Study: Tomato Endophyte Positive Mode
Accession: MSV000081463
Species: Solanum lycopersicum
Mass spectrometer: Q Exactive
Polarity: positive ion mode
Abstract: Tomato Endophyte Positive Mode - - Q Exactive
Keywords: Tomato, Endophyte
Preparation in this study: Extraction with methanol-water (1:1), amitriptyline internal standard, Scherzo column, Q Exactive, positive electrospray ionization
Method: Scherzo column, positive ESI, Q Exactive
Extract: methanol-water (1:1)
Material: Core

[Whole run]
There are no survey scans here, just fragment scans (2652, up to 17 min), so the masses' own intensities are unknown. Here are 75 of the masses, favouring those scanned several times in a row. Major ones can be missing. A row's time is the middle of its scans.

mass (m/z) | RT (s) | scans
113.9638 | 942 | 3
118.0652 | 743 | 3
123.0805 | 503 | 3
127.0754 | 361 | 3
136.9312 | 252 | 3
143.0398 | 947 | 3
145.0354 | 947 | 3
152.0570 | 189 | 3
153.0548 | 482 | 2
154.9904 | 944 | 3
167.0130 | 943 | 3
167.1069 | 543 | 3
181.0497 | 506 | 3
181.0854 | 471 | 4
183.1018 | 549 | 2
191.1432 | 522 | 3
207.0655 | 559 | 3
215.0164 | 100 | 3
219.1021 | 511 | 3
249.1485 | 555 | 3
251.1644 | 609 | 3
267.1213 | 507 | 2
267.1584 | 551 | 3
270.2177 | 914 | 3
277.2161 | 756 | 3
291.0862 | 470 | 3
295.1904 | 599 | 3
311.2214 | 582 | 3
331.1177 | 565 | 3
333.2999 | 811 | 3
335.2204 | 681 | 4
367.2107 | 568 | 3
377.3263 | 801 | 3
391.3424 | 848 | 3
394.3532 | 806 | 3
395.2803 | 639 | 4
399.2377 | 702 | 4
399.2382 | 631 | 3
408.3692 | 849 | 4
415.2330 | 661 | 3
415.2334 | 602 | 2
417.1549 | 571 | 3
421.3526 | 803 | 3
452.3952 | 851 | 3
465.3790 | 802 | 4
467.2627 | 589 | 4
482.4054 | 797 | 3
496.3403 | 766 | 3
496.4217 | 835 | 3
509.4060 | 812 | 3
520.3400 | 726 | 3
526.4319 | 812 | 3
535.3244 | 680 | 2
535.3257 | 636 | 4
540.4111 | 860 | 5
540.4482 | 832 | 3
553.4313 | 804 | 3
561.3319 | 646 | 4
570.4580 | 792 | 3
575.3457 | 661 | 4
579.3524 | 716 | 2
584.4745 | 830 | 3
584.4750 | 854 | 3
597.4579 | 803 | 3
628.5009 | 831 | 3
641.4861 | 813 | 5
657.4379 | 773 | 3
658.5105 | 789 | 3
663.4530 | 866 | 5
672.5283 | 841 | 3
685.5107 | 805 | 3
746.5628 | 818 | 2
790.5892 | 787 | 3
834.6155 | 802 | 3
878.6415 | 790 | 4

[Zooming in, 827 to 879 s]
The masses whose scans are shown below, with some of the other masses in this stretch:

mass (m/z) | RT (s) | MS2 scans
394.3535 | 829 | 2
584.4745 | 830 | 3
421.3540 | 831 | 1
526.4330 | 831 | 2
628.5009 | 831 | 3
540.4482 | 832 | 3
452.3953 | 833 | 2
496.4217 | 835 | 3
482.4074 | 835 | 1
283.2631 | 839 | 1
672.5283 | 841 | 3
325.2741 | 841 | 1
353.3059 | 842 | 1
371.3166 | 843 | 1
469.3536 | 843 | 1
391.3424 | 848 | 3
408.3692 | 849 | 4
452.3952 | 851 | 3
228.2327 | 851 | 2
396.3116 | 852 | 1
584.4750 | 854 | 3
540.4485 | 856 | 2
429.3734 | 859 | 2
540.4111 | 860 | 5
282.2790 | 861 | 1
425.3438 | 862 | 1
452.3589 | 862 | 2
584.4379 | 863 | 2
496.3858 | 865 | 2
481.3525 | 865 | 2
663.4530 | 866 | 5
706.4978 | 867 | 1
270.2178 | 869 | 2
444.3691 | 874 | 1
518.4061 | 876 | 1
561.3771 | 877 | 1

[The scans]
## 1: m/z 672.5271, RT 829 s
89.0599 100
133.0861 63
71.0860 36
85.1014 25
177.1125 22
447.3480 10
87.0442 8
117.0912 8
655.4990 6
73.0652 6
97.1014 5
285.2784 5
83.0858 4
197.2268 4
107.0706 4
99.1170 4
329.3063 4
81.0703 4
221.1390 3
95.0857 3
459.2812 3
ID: Ion C34H74NO11+, likely [M+NH4]+ of C34H70O11; structure open.
Chance of each structure for C34H70O11 [M+NH4]+: CCCCCCCCCCCCCCOCCOCCOCCOCCOCCOCCOCCOCCOCCOCCO (50%); not listed (50%)
Fragment ions: m/z 655.4990 C34H71O11+; m/z 285.2784 C18H37O2+; m/z 197.2268 C14H29+; m/z 177.1125 C8H17O4+; m/z 133.0861 C6H13O3+; m/z 117.0912 C6H13O2+; m/z 107.0706 C4H11O3+; m/z 99.1170 C7H15+; m/z 97.1014 C7H13+; m/z 89.0599 C4H9O2+; m/z 87.0442 C4H7O2+; m/z 85.1014 C6H13+; m/z 83.0858 C6H11+; m/z 73.0652 C4H9O+; m/z 71.0860 C5H11+

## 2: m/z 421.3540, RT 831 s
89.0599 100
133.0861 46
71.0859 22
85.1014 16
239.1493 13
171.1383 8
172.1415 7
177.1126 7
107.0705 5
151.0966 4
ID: Ion C23H49O6+, likely [M+H]+ of C23H48O6; structure open.
Fragment ions: m/z 239.1493 C10H23O6+; m/z 171.1383 C10H19O2+; m/z 107.0705 C4H11O3+; m/z 85.1014 C6H13+; m/z 71.0859 C5H11+

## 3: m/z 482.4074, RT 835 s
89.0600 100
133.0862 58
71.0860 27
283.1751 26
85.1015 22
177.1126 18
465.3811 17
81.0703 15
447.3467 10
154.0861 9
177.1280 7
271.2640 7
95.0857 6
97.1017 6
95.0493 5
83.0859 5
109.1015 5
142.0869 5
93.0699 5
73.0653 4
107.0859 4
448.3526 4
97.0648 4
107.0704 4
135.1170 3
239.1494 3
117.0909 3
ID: Ion C25H56NO7+, likely [M+NH4]+ of C25H52O7; structure open.
Fragment ions: m/z 465.3811 C25H53O7+; m/z 283.1751 C12H27O7+; m/z 177.1280 C12H17O+; m/z 154.0861 C8H12NO2+; m/z 109.1015 C8H13+; m/z 97.1017 C7H13+; m/z 95.0857 C7H11+; m/z 95.0493 C6H7O+; m/z 93.0699 C7H9+; m/z 85.1015 C6H13+; m/z 83.0859 C6H11+; m/z 81.0703 C6H9+; m/z 73.0653 C4H9O+; m/z 71.0860 C5H11+

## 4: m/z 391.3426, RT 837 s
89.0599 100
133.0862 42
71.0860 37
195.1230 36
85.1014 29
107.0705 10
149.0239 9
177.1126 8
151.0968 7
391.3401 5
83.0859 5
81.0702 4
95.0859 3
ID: The ion is C22H47O5+. Class: Organooxygen compounds.
Fragment ions: m/z 391.3401 precursor; m/z 195.1230 C8H19O5+; m/z 151.0968 C6H15O4+; m/z 107.0705 C4H11O3+; m/z 85.1014 C6H13+; m/z 83.0859 C6H11+; m/z 71.0860 C5H11+

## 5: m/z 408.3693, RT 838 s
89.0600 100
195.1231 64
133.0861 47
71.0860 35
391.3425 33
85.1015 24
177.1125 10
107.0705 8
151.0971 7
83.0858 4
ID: Tentatively 2-[2-[2-(2-tetradecoxyethoxy)ethoxy]ethoxy]ethanol, CCCCCCCCCCCCCCOCCOCCOCCOCCO or a related isomer (C22H46O5, [M+NH4]+).
Fragment ions: m/z 391.3425 C22H47O5+; m/z 195.1231 C8H19O5+; m/z 151.0971 C6H15O4+; m/z 107.0705 C4H11O3+; m/z 85.1015 C6H13+; m/z 83.0858 C6H11+; m/z 71.0860 C5H11+

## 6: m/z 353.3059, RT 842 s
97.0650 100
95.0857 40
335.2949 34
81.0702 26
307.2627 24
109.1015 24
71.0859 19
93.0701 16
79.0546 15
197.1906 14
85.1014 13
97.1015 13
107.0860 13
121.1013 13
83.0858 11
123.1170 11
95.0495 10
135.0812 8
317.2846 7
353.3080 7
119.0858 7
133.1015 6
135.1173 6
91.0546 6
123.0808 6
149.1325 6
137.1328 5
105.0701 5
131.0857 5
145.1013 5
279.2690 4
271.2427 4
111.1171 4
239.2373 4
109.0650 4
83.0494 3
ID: The ion is C22H41O3+.
Fragment ions: m/z 353.3080 precursor; m/z 335.2949 C22H39O2+; m/z 317.2846 C22H37O+; m/z 307.2627 C20H35O2+; m/z 279.2690 C19H35O+; m/z 271.2427 C20H31+; m/z 197.1906 C13H25O+; m/z 149.1325 C11H17+; m/z 145.1013 C11H13+; m/z 137.1328 C10H17+; m/z 135.1173 C10H15+; m/z 135.0812 C9H11O+; m/z 133.1015 C10H13+; m/z 131.0857 C10H11+; m/z 123.1170 C9H15+; m/z 123.0808 C8H11O+; m/z 121.1013 C9H13+; m/z 119.0858 C9H11+; m/z 109.1015 C8H13+; m/z 107.0860 C8H11+; m/z 105.0701 C8H9+; m/z 97.1015 C7H13+; m/z 97.0650 C6H9O+; m/z 95.0857 C7H11+; m/z 95.0495 C6H7O+; m/z 93.0701 C7H9+; m/z 91.0546 C7H7+; m/z 85.1014 C6H13+; m/z 83.0858 C6H11+; m/z 81.0702 C6H9+; m/z 79.0546 C6H7+; m/z 71.0859 C5H11+

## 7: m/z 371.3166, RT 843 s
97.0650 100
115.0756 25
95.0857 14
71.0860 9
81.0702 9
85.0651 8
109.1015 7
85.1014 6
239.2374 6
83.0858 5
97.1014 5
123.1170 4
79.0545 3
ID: Ion formula probably C22H43O4+. This ion alone may not settle the call.
Fragment ions: m/z 239.2374 C16H31O+; m/z 115.0756 C6H11O2+; m/z 109.1015 C8H13+; m/z 97.1014 C7H13+; m/z 97.0650 C6H9O+; m/z 95.0857 C7H11+; m/z 85.1014 C6H13+; m/z 85.0651 C5H9O+; m/z 83.0858 C6H11+; m/z 81.0702 C6H9+; m/z 71.0860 C5H11+

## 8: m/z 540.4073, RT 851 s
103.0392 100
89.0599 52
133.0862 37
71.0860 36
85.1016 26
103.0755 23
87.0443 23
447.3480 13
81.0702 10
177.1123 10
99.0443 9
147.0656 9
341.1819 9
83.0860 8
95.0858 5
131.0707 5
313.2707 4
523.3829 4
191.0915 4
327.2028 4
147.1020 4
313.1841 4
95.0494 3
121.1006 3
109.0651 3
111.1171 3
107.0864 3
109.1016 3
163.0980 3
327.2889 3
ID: Small ions: 133.0862 C6H13O3+, 103.0755 C5H11O2+, 103.0392 C4H7O3+, 99.0443 C5H7O2+, 95.0858 C7H11+, 89.0599 C4H9O2+, 87.0443 C4H7O2+, 85.1016 C6H13+, 83.0860 C6H11+, 81.0702 C6H9+, 71.0860 C5H11+.

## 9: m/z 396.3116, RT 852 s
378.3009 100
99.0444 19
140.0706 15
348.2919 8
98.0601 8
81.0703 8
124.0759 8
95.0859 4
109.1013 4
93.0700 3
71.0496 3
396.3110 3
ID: The ion is C23H42NO4+.
Fragment ions: m/z 396.3110 precursor; m/z 378.3009 C23H40NO3+; m/z 348.2919 C22H38NO2+; m/z 140.0706 C7H10NO2+; m/z 124.0759 C7H10NO+; m/z 99.0444 C5H7O2+; m/z 98.0601 C5H8NO+; m/z 81.0703 C6H9+

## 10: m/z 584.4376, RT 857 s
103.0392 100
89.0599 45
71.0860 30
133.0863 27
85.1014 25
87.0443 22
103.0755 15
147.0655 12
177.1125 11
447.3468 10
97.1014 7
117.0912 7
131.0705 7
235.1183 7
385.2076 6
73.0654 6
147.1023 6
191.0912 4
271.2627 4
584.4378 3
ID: Ion C29H62NO10+, likely [M+NH4]+ of C29H58O10; structure open.
Chance of each structure for C29H58O10 [M+NH4]+: CCCCCCCCCCCCCOCCOCCOCCOCCOCCOCCOCCOCC(=O)O (50%); not listed (50%)
Fragment ions: m/z 584.4378 precursor; m/z 385.2076 C16H33O10+; m/z 235.1183 C10H19O6+; m/z 177.1125 C8H17O4+; m/z 147.1023 C7H15O3+; m/z 147.0655 C6H11O4+; m/z 133.0863 C6H13O3+; m/z 131.0705 C6H11O3+; m/z 117.0912 C6H13O2+; m/z 103.0755 C5H11O2+; m/z 103.0392 C4H7O3+; m/z 97.1014 C7H13+; m/z 89.0599 C4H9O2+; m/z 87.0443 C4H7O2+; m/z 85.1014 C6H13+; m/z 73.0654 C4H9O+; m/z 71.0860 C5H11+

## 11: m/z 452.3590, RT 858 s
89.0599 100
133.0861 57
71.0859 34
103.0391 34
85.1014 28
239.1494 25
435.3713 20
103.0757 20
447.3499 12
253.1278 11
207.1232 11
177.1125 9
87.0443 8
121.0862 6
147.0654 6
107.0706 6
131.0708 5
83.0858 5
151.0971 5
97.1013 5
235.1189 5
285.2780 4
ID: Ion C23H50NO7+, likely [M+NH4]+ of C23H46O7; structure open.
Fragment ions: m/z 285.2780 C18H37O2+; m/z 253.1278 C10H21O7+; m/z 239.1494 C10H23O6+; m/z 235.1189 C10H19O6+; m/z 207.1232 C9H19O5+; m/z 177.1125 C8H17O4+; m/z 151.0971 C6H15O4+; m/z 147.0654 C6H11O4+; m/z 133.0861 C6H13O3+; m/z 131.0708 C6H11O3+; m/z 121.0862 C5H13O3+; m/z 107.0706 C4H11O3+; m/z 103.0757 C5H11O2+; m/z 103.0391 C4H7O3+; m/z 97.1013 C7H13+; m/z 89.0599 C4H9O2+; m/z 87.0443 C4H7O2+; m/z 85.1014 C6H13+; m/z 83.0858 C6H11+; m/z 71.0859 C5H11+

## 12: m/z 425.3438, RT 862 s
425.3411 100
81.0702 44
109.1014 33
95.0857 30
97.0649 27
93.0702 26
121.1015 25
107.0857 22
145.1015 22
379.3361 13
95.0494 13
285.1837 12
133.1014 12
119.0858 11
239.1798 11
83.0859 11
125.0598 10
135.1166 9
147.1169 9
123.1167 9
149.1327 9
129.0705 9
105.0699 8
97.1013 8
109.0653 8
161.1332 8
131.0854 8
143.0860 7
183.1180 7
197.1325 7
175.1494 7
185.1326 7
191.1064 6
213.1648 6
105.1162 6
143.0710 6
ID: The ion is C29H45O2+.
Fragment ions: m/z 425.3411 precursor; m/z 379.3361 C28H43+; m/z 239.1798 C18H23+; m/z 213.1648 C16H21+; m/z 197.1325 C15H17+; m/z 191.1064 C12H15O2+; m/z 185.1326 C14H17+; m/z 183.1180 C14H15+; m/z 175.1494 C13H19+; m/z 161.1332 C12H17+; m/z 149.1327 C11H17+; m/z 147.1169 C11H15+; m/z 145.1015 C11H13+; m/z 143.0860 C11H11+; m/z 135.1166 C10H15+; m/z 133.1014 C10H13+; m/z 131.0854 C10H11+; m/z 129.0705 C10H9+; m/z 125.0598 C7H9O2+; m/z 123.1167 C9H15+; m/z 121.1015 C9H13+; m/z 119.0858 C9H11+; m/z 109.1014 C8H13+; m/z 109.0653 C7H9O+; m/z 107.0857 C8H11+; m/z 105.0699 C8H9+; m/z 97.1013 C7H13+; m/z 97.0649 C6H9O+; m/z 95.0857 C7H11+; m/z 95.0494 C6H7O+; m/z 93.0702 C7H9+; m/z 83.0859 C6H11+; m/z 81.0702 C6H9+

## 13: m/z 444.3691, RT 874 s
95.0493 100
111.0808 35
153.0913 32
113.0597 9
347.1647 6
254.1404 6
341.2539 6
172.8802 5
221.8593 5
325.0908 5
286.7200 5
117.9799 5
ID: Candidate ion formulas, none certain: C25H50NO5+ 0.72. If C25H50NO5+: assigned ions: 153.0913 C9H13O2+, 113.0597 C6H9O2+, 111.0808 C7H11O+, 95.0493 C6H7O+.

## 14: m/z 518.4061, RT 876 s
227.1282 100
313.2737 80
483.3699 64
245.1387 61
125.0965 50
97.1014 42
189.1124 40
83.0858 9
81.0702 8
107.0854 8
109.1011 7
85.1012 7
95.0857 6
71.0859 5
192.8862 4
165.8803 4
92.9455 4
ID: The ion is C28H56NO7+.
Fragment ions: m/z 483.3699 C28H51O6+; m/z 313.2737 C19H37O3+; m/z 245.1387 C12H21O5+; m/z 227.1282 C12H19O4+; m/z 189.1124 C9H17O4+; m/z 125.0965 C8H13O+; m/z 109.1011 C8H13+; m/z 107.0854 C8H11+; m/z 97.1014 C7H13+; m/z 95.0857 C7H11+; m/z 85.1012 C6H13+; m/z 83.0858 C6H11+; m/z 81.0702 C6H9+; m/z 71.0859 C5H11+

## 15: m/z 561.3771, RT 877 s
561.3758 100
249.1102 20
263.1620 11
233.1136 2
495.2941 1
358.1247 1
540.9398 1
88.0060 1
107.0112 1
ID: Ion C31H54NaO7+, likely [M+Na]+ of C31H54O7; structure open. This ion alone may not settle the call.
Fragment ions: m/z 561.3758 precursor; m/z 263.1620 C14H24NaO3+; m/z 249.1102 C12H18NaO4+; m/z 107.0112 C4H4NaO2+

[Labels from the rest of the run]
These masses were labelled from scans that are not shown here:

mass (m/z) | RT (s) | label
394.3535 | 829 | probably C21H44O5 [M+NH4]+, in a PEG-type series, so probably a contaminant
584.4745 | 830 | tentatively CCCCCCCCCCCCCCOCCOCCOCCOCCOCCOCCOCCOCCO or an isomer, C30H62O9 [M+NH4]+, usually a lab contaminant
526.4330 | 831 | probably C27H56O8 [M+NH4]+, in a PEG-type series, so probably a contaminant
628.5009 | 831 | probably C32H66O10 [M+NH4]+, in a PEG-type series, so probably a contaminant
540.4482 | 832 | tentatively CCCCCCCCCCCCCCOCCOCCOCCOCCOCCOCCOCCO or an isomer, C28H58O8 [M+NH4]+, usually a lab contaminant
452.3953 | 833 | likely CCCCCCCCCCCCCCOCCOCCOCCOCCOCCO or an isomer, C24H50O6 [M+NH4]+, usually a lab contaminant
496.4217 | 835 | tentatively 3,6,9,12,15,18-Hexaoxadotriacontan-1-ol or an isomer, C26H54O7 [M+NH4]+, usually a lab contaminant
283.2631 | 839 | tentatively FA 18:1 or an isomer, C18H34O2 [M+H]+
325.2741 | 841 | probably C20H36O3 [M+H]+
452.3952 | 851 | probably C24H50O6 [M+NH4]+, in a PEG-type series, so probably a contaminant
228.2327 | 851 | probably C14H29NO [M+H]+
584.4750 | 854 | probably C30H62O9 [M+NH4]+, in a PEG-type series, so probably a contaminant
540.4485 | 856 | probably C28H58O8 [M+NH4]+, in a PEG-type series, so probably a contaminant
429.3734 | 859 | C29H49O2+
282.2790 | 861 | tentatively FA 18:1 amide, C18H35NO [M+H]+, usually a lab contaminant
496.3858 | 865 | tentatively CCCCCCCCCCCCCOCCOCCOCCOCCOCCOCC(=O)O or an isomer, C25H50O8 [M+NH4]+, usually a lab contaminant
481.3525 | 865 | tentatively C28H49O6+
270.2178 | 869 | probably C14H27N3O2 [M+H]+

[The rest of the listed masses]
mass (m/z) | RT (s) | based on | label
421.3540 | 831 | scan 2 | probably C23H48O6 [M+H]+, in a PEG-type series, so probably a contaminant
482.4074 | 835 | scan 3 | probably C25H52O7 [M+NH4]+, in a PEG-type series, so probably a contaminant
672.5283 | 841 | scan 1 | probably C34H70O11 [M+NH4]+, in a PEG-type series, so probably a contaminant
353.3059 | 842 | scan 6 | C22H41O3+
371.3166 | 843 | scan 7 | tentatively C22H43O4+
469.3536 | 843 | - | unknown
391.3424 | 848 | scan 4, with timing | probably [M+H]+ of the molecule that gives 408.3692 (C22H46O5), usually a lab contaminant
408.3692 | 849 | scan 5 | tentatively 2-[2-[2-(2-tetradecoxyethoxy)ethoxy]ethoxy]ethanol or an isomer, C22H46O5 [M+NH4]+, usually a lab contaminant
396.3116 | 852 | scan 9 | C23H42NO4+
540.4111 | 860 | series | probably an ethoxylated polymer, one of a series with steps of C2H4O
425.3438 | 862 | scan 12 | C29H45O2+
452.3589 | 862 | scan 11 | probably C23H46O7 [M+NH4]+, in a PEG-type series, so probably a contaminant
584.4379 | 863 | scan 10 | probably C29H58O10 [M+NH4]+, in a PEG-type series, so probably a contaminant
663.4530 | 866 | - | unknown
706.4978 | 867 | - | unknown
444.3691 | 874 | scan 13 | unknown
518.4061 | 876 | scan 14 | C28H56NO7+
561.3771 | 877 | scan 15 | probably C31H54O7 [M+Na]+

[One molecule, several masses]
- At 849 s, 2 masses probably come from one molecule, tentatively 2-[2-[2-(2-tetradecoxyethoxy)ethoxy]ethoxy]ethanol or an isomer (C22H46O5), usually a lab contaminant: 408.3692 [M+NH4]+ and 391.3424 [M+H]+.